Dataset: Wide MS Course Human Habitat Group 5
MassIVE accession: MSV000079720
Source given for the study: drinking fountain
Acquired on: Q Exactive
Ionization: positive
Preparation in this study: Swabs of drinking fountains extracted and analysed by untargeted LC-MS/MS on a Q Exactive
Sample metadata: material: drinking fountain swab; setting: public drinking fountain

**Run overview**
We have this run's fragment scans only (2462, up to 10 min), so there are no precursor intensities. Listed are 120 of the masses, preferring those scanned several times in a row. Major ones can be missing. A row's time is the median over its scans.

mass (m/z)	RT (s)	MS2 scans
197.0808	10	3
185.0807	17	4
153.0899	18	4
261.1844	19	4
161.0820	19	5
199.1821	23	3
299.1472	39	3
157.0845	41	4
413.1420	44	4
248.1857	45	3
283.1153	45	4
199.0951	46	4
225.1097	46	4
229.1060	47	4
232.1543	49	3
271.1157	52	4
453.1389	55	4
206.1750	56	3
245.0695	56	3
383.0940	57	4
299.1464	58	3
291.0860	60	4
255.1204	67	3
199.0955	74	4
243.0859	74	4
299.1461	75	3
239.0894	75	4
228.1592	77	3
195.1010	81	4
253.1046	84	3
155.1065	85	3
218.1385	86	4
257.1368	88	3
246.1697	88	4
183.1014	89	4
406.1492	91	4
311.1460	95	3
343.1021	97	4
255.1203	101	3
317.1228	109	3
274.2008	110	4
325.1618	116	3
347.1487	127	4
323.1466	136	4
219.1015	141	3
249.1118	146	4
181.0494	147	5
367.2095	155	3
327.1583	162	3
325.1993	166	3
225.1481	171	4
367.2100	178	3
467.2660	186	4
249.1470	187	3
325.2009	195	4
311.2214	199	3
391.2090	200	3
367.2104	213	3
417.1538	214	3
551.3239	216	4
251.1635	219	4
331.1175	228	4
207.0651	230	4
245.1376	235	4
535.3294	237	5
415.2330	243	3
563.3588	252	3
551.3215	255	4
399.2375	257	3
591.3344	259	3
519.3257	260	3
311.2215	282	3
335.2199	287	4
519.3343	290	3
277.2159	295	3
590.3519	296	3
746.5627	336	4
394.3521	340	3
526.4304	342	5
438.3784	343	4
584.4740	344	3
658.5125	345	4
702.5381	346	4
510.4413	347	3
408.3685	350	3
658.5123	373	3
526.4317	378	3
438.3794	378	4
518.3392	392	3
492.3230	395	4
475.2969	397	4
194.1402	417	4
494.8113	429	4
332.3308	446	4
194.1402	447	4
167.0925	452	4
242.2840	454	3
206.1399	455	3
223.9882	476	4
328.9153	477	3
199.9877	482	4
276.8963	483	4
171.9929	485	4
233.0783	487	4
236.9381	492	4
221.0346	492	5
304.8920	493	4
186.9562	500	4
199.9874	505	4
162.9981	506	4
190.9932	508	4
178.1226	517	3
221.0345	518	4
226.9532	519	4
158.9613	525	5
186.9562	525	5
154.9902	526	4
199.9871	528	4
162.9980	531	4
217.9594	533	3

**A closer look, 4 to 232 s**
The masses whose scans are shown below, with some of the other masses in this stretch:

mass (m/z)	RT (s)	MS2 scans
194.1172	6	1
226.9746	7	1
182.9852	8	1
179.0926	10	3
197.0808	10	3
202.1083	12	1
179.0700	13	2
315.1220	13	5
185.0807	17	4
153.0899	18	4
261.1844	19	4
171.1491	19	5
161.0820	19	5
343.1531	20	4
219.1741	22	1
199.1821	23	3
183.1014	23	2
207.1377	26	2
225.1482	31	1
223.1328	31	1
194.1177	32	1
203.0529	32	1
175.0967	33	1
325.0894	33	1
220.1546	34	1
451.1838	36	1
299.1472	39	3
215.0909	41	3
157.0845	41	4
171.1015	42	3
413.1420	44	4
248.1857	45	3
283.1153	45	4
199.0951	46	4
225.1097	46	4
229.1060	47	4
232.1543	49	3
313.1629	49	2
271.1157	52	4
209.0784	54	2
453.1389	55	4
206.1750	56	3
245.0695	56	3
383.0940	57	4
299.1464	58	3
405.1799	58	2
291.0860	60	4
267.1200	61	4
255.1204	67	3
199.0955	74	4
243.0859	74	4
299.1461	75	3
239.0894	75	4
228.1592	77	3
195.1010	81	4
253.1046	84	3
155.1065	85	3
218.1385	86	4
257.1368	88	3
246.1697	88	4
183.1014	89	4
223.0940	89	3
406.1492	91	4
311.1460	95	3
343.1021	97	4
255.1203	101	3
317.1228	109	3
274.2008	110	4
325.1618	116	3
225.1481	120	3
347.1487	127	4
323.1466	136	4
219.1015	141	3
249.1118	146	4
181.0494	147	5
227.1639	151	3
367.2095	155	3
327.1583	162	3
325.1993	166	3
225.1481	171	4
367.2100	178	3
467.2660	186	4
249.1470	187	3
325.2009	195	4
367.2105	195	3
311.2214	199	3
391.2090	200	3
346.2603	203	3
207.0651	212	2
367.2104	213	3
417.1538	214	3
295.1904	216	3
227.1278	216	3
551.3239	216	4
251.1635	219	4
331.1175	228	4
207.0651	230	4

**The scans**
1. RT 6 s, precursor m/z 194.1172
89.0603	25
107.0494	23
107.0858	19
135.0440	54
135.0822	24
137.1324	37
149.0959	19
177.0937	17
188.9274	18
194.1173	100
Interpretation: The ion is C11H16NO2+.

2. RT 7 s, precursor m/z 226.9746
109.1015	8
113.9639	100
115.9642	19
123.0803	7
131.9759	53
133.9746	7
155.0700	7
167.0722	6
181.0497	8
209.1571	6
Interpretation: Likely inorganic or metal-containing ion. A better scan would help confirm this. Estimated probability 0.78.

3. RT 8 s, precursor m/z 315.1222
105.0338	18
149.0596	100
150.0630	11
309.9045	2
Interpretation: Likely Diethylene glycol dibenzoate, O=C(OCCOCCOC(=O)c1ccccc1)c1ccccc1 or a close isomer (C18H18O5, [M+H]+). Estimated probability 0.89.
Annotated peaks: m/z 149.0596 C9H9O2+ (C9H10O3 lost); m/z 105.0338 C7H5O+
Chance of each structure for C18H18O5 [M+H]+: 0.42 Diethylene glycol dibenzoate, O=C(OCCOCCOC(=O)c1ccccc1)c1ccccc1; 0.58 none of these

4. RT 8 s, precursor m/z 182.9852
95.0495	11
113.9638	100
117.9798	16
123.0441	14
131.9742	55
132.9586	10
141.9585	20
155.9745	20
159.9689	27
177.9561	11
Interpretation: Likely iron adduct ion: FeC5H7N2O2+. A better scan would help confirm this. Estimated probability 0.76.

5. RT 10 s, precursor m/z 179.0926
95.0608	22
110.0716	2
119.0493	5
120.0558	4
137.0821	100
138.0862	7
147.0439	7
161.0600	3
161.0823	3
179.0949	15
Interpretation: Ion formula probably C8H11N4O+. Estimated probability 0.80.
Annotated peaks: m/z 179.0949 C8H11N4O+ precursor; m/z 137.0821 C6H9N4+ (C2H2O lost); m/z 95.0608 C5H7N2+ (C3H4N2O lost)

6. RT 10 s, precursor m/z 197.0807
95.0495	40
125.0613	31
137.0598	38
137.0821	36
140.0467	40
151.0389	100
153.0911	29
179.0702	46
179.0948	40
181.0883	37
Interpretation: [M+H]+ of C10H12O4; best candidate, uncertain: Cantharidin, CC12C(=O)OC(=O)C1(C)C1CCC2O1. Estimated probability 0.57.
Annotated peaks: m/z 179.0702 C10H11O3+ (H2O lost); m/z 151.0389 C8H7O3+ (C2H6O lost); m/z 140.0467 C7H8O3+•; m/z 137.0598 C8H9O2+ (C2H4O2 lost); m/z 95.0495 C6H7O+ (C4H6O3 lost)
Chance of each structure for C10H12O4 [M+H]+: 0.57 Cantharidin, CC12C(=O)OC(=O)C1(C)C1CCC2O1; 0.04 Simple Pyrone 3, COc1cc(=O)oc(C2(C)CO2)c1C; 0.39 none of these

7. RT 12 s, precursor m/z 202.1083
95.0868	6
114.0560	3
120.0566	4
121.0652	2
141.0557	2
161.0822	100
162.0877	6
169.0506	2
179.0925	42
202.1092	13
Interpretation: The ion is C10H12N5+. A better scan would help confirm this. Estimated probability 0.97.
Annotated peaks: m/z 202.1092 C10H12N5+ precursor; m/z 161.0822 C8H9N4+ (C2H3N lost)

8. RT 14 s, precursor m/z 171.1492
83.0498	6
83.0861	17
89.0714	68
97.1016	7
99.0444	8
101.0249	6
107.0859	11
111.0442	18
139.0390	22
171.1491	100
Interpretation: C9H19N2O+; most likely C9H18N2O as [M+H]+. No structure assigned. Estimated probability 0.88.
Annotated peaks: m/z 171.1491 C9H19N2O+ precursor; m/z 107.0859 C8H11+; m/z 97.1016 C7H13+ (C2H6N2O lost); m/z 89.0714 C3H9N2O+ (C6H10 lost); m/z 83.0861 C6H11+ (C3H8N2O lost); m/z 83.0498 C5H7O+ (C4H12N2 lost)
Chance of each structure for C9H18N2O [M+H]+: 0.24 3-Cyclohexyl-1,1-dimethylurea, CN(C)C(=O)NC1CCCCC1; 0.05 1-Cyclohexyl-3-ethylurea, CCNC(=O)NC1CCCCC1; 0.71 none of these

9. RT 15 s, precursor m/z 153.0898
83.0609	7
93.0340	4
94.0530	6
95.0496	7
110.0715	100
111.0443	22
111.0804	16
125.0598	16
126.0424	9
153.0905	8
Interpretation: C9H13O2+; most likely C9H12O2 as [M+H]+. No structure assigned.

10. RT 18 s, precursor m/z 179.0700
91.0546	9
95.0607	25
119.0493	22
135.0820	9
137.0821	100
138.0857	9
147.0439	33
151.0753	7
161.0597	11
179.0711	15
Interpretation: The ion is C10H11O3+. A better scan would help confirm this. Much of the strong signal is not assigned to this ion.

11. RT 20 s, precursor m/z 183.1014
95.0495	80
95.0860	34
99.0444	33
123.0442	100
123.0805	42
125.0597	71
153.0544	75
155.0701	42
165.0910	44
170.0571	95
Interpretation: C10H15O3+; most likely C10H14O3 as [M+H]+. No structure assigned. Estimated probability 0.85.
Annotated peaks: m/z 165.0910 C10H13O2+ (H2O lost); m/z 155.0701 C8H11O3+ (C2H4 lost); m/z 153.0544 C8H9O3+ (C2H6 lost); m/z 125.0597 C7H9O2+ (C3H6O lost); m/z 123.0442 C7H7O2+ (C3H8O lost); m/z 99.0444 C5H7O2+ (C5H8O lost); m/z 95.0860 C7H11+ (C3H4O3 lost); m/z 95.0495 C6H7O+ (C4H8O2 lost)

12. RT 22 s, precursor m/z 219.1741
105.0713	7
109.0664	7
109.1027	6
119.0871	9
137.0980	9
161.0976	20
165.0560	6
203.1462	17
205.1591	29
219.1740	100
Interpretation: Ion formula probably C15H23O+.

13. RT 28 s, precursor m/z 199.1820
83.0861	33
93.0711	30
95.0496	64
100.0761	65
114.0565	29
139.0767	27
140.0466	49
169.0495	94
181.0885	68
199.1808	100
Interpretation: Likely inorganic or metal-containing ion. A better scan would help confirm this. Estimated probability 0.55.

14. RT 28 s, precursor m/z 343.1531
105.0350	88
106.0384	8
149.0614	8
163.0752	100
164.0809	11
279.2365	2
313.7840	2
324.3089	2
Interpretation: C20H23O5+; most likely C20H22O5 as [M+H]+. No structure assigned. A better scan would help confirm this. Estimated probability 0.78.
Annotated peaks: m/z 163.0752 C10H11O2+ (C10H12O3 lost)
Chance of each structure for C20H22O5 [M+H]+: 0.31 Di(propylene glycol) dibenzoate, CC(COCC(C)OC(=O)c1ccccc1)OC(=O)c1ccccc1; 0.11 3-(3-benzoyloxypropoxy)propyl benzoate, O=C(OCCCOCCCOC(=O)c1ccccc1)c1ccccc1; 0.04 2-(2-benzoyloxypropoxy)propyl benzoate, CC(COC(=O)c1ccccc1)OCC(C)OC(=O)c1ccccc1; 0.54 none of these

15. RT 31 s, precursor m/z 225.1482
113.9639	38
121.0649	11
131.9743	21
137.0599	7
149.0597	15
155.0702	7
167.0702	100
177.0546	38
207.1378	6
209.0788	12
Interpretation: C13H21O3+; most likely C13H20O3 as [M+H]+. No structure assigned.

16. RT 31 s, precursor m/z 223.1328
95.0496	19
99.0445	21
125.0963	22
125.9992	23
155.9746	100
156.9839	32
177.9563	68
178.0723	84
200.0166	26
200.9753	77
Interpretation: Ion formula probably C13H19O3+. This spectrum alone may not be enough to confirm it. Much of the strong signal is not assigned to this ion.

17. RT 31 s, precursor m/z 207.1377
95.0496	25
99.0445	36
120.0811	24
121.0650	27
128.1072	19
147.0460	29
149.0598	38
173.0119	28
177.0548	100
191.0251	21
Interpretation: Elutes with scan 15, and together they fit one molecule, C13H20O3, as [M+H]+ there and [M+H-H2O]+ here. Going by this scan only: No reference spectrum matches. Formula: undetermined. Low-mass fragments fit 121.0650 C8H9O+, 99.0445 C5H7O2+, 95.0496 C6H7O+.

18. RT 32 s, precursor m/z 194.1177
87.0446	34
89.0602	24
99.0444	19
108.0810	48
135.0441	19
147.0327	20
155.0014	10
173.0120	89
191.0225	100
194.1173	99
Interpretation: The ion is C11H16NO2+. A better scan would help confirm this.

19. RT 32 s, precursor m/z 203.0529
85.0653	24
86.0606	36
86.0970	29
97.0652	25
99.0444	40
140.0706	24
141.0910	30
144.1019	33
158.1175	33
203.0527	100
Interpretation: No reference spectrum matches. Formula: undetermined.

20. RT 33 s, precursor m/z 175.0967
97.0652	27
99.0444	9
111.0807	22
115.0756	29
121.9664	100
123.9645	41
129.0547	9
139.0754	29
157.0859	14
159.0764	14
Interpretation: C8H15O4+; most likely C8H14O4 as [M+H]+. No structure assigned. Much of the strong signal is not assigned to this ion.

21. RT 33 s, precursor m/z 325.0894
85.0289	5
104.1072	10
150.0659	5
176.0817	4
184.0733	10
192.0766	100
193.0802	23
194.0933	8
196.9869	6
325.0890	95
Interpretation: Ion formula probably C13H18NaO8+. Estimated probability 0.85.
Annotated peaks: m/z 325.0890 C13H18NaO8+ precursor; m/z 85.0289 C4H5O2+

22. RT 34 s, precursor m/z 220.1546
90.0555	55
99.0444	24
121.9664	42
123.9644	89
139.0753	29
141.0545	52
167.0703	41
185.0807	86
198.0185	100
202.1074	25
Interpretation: Ion formula probably C10H22NO4+. This ion alone may not settle the call. Much of the strong signal is not assigned to this ion.

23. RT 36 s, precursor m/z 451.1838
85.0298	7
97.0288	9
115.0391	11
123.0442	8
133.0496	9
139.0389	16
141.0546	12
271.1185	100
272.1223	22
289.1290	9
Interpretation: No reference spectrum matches. Formula: undetermined. Low-mass fragments fit 123.0442 C7H7O2+, 115.0391 C5H7O3+, 97.0288 C5H5O2+.

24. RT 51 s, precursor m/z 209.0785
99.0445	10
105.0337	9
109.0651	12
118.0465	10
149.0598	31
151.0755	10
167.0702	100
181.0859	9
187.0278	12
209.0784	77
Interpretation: C9H14NaO4+; most likely C9H14O4 as [M+Na]+. No structure assigned. This ion alone may not settle the call. Estimated probability 0.87.
Annotated peaks: m/z 209.0784 C9H14NaO4+ precursor; m/z 167.0702 C9H11O3+; m/z 151.0755 C9H11O2+; m/z 149.0598 C9H9O2+; m/z 109.0651 C7H9O+ (C2H5NaO3 lost); m/z 105.0337 C7H5O+; m/z 99.0445 C5H7O2+ (C4H7NaO2 lost)

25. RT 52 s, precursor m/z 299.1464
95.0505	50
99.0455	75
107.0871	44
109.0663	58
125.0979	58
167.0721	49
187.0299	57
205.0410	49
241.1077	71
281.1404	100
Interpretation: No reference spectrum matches. Formula: undetermined.

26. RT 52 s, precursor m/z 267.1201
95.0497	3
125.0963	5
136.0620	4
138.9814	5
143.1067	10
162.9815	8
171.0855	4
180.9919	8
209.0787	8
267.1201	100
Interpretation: C12H20NaO5+; most likely C12H20O5 as [M+Na]+. No structure assigned.

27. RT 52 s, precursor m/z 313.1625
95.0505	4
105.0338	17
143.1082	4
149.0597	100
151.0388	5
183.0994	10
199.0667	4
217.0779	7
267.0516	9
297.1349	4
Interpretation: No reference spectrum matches. Formula candidates: C16H25O6+ 0.18.

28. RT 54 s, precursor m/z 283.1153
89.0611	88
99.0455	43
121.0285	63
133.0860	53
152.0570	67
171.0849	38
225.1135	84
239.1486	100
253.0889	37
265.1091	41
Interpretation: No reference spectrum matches. Formula: undetermined.

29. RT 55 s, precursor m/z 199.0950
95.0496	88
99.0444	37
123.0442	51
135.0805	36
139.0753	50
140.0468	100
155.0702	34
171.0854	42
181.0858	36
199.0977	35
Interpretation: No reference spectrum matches. Formula: undetermined. Neutral losses: H2O to 181.0858, C2H4O2 to 139.0753. Low-mass fragments fit 123.0442 C7H7O2+, 99.0444 C5H7O2+, 95.0496 C6H7O+.

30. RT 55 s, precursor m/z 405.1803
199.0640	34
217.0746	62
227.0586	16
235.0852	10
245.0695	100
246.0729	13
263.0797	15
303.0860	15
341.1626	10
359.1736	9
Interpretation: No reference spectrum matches. Formula candidates: C16H29N4O6S+ 0.11.

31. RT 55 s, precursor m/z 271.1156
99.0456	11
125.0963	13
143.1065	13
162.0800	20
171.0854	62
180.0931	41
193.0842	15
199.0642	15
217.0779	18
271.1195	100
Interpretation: Likely inorganic or metal-containing ion. A better scan would help confirm this. Estimated probability 0.61.

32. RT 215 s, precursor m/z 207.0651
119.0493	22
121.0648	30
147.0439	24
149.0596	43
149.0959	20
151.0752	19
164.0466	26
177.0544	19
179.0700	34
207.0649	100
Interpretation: The ion is C11H11O4+. Estimated probability 1.00.
Annotated peaks: m/z 207.0649 C11H11O4+ precursor; m/z 179.0700 C10H11O3+ (CO lost); m/z 177.0544 C10H9O3+ (CH2O lost); m/z 164.0466 C9H8O3+•; m/z 151.0752 C9H11O2+ (C2O2 lost); m/z 149.0596 C9H9O2+ (C2H2O2 lost); m/z 147.0439 C9H7O2+ (C2H4O2 lost); m/z 121.0648 C8H9O+ (C3H2O3 lost); m/z 119.0493 C8H7O+ (C3H4O3 lost)

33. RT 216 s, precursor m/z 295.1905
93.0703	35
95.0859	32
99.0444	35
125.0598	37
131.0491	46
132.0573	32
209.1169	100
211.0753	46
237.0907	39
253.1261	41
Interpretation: The ion is C17H27O4+. Estimated probability 0.91.
Annotated peaks: m/z 209.1169 C12H17O3+ (C5H10O lost); m/z 132.0573 C9H8O+•; m/z 131.0491 C9H7O+; m/z 125.0598 C7H9O2+ (C10H18O2 lost); m/z 99.0444 C5H7O2+ (C12H20O2 lost); m/z 95.0859 C7H11+; m/z 93.0703 C7H9+

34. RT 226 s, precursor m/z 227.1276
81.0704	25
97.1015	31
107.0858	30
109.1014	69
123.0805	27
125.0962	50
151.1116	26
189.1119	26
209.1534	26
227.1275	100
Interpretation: The ion is C12H19O4+. Possibly formed in the source. Estimated probability 0.99.
Annotated peaks: m/z 227.1275 C12H19O4+ precursor; m/z 189.1119 C9H17O4+ (C3H2 lost); m/z 151.1116 C10H15O+ (C2H4O3 lost); m/z 109.1014 C8H13+ (C4H6O4 lost); m/z 107.0858 C8H11+ (C4H8O4 lost); m/z 97.1015 C7H13+ (C5H6O4 lost); m/z 81.0704 C6H9+ (C6H10O4 lost)

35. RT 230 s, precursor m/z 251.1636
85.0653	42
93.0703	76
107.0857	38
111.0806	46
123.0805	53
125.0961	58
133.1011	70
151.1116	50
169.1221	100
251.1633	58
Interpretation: The ion is C15H23O3+. Estimated probability 1.00.
Annotated peaks: m/z 251.1633 C15H23O3+ precursor; m/z 169.1221 C10H17O2+ (C5H6O lost); m/z 151.1116 C10H15O+ (C5H8O2 lost); m/z 111.0806 C7H11O+ (C8H12O2 lost); m/z 107.0857 C8H11+ (C7H12O3 lost); m/z 93.0703 C7H9+ (C8H14O3 lost); m/z 85.0653 C5H9O+ (C10H14O2 lost)

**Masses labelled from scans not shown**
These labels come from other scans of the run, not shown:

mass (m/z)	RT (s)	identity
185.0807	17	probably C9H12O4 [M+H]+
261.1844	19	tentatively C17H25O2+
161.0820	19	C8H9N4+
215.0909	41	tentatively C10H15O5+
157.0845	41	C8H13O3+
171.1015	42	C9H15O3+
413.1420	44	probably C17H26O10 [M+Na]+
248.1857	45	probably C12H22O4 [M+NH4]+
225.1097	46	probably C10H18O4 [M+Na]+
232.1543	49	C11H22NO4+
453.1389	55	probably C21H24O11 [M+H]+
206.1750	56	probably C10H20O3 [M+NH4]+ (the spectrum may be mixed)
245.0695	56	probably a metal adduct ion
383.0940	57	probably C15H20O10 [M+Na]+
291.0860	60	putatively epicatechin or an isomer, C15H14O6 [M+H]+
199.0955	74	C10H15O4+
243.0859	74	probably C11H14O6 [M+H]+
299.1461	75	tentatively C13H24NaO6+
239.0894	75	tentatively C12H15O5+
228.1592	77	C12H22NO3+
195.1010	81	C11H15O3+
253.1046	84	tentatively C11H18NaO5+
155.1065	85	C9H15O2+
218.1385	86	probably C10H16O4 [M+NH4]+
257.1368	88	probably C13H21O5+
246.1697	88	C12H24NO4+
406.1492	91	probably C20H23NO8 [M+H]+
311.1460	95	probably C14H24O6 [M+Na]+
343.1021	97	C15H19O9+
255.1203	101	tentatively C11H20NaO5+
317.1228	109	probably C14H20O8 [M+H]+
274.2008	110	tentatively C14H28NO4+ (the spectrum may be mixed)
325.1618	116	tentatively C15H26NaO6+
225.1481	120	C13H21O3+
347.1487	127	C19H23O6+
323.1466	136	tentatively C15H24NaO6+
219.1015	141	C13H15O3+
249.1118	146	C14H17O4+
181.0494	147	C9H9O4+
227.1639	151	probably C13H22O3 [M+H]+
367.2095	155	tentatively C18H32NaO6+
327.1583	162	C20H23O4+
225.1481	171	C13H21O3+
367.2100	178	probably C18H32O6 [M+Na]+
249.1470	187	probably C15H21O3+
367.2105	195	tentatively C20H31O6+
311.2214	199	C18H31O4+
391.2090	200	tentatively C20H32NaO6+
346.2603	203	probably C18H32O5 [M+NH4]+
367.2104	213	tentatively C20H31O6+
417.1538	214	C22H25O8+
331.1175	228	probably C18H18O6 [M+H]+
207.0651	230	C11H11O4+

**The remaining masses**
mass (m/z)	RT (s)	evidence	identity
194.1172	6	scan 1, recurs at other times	probably C11H16NO2+ (perhaps background, or a peak's tail)
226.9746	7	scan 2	probably an inorganic or metal-containing ion
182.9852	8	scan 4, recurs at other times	probably an iron adduct ion (perhaps background, or a peak's tail)
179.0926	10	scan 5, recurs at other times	tentatively C8H11N4O+ (perhaps background, or a peak's tail)
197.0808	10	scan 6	tentatively Cantharidin, C10H12O4 [M+H]+
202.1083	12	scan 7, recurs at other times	probably C10H12N5+ (perhaps background, or a peak's tail)
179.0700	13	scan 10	probably C10H11O3+ (the spectrum may be mixed)
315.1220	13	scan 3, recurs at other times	likely Diethylene glycol dibenzoate or an isomer, C18H18O5 [M+H]+, usually a lab contaminant (perhaps background, or a peak's tail)
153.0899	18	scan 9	probably C9H12O2 [M+H]+
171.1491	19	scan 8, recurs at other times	probably C9H18N2O [M+H]+ (perhaps background, or a peak's tail)
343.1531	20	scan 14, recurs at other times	probably C20H22O5 [M+H]+ (perhaps background, or a peak's tail)
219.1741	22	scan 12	tentatively C15H23O+
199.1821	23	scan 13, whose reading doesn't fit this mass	unknown
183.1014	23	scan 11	probably C10H14O3 [M+H]+
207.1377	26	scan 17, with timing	probably [M+H-H2O]+ of the molecule that gives 225.1482 (C13H20O3)
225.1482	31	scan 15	probably C13H20O3 [M+H]+
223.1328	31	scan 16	tentatively C13H19O3+ (the spectrum may be mixed)
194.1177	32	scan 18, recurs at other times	probably C11H16NO2+ (perhaps background, or a peak's tail)
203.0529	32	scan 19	unknown
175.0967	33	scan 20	probably C8H14O4 [M+H]+ (the spectrum may be mixed)
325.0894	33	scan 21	tentatively C13H18NaO8+
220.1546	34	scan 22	tentatively C10H22NO4+ (the spectrum may be mixed)
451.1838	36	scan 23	unknown
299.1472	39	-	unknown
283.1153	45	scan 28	unknown
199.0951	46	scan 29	unknown
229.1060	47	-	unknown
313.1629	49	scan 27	unknown
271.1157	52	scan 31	probably an inorganic or metal-containing ion
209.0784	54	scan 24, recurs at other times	probably C9H14O4 [M+Na]+ (perhaps background, or a peak's tail)
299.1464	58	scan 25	unknown
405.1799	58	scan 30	unknown
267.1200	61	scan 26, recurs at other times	probably C12H20O5 [M+Na]+ (perhaps background, or a peak's tail)
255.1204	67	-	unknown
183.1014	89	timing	probably [M+H-H2O]+ of the molecule that gives 218.1385 (C10H16O4)
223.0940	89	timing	probably [M+Na]+ of the molecule that gives 218.1385 (C10H16O4)
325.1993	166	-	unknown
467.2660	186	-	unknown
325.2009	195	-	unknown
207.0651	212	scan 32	C11H11O4+
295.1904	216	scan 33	C17H27O4+
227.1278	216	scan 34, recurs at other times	C12H19O4+ (perhaps background, or a peak's tail)
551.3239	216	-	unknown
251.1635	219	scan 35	C15H23O3+

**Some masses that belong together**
- At 31 s, 2 masses probably come from one molecule, C13H20O3: 225.1482 [M+H]+ and 207.1377 [M+H-H2O]+.
- At 86 s, 3 masses probably come from one molecule, C10H16O4: 218.1385 [M+NH4]+, 223.0940 [M+Na]+ and 183.1014 [M+H-H2O]+.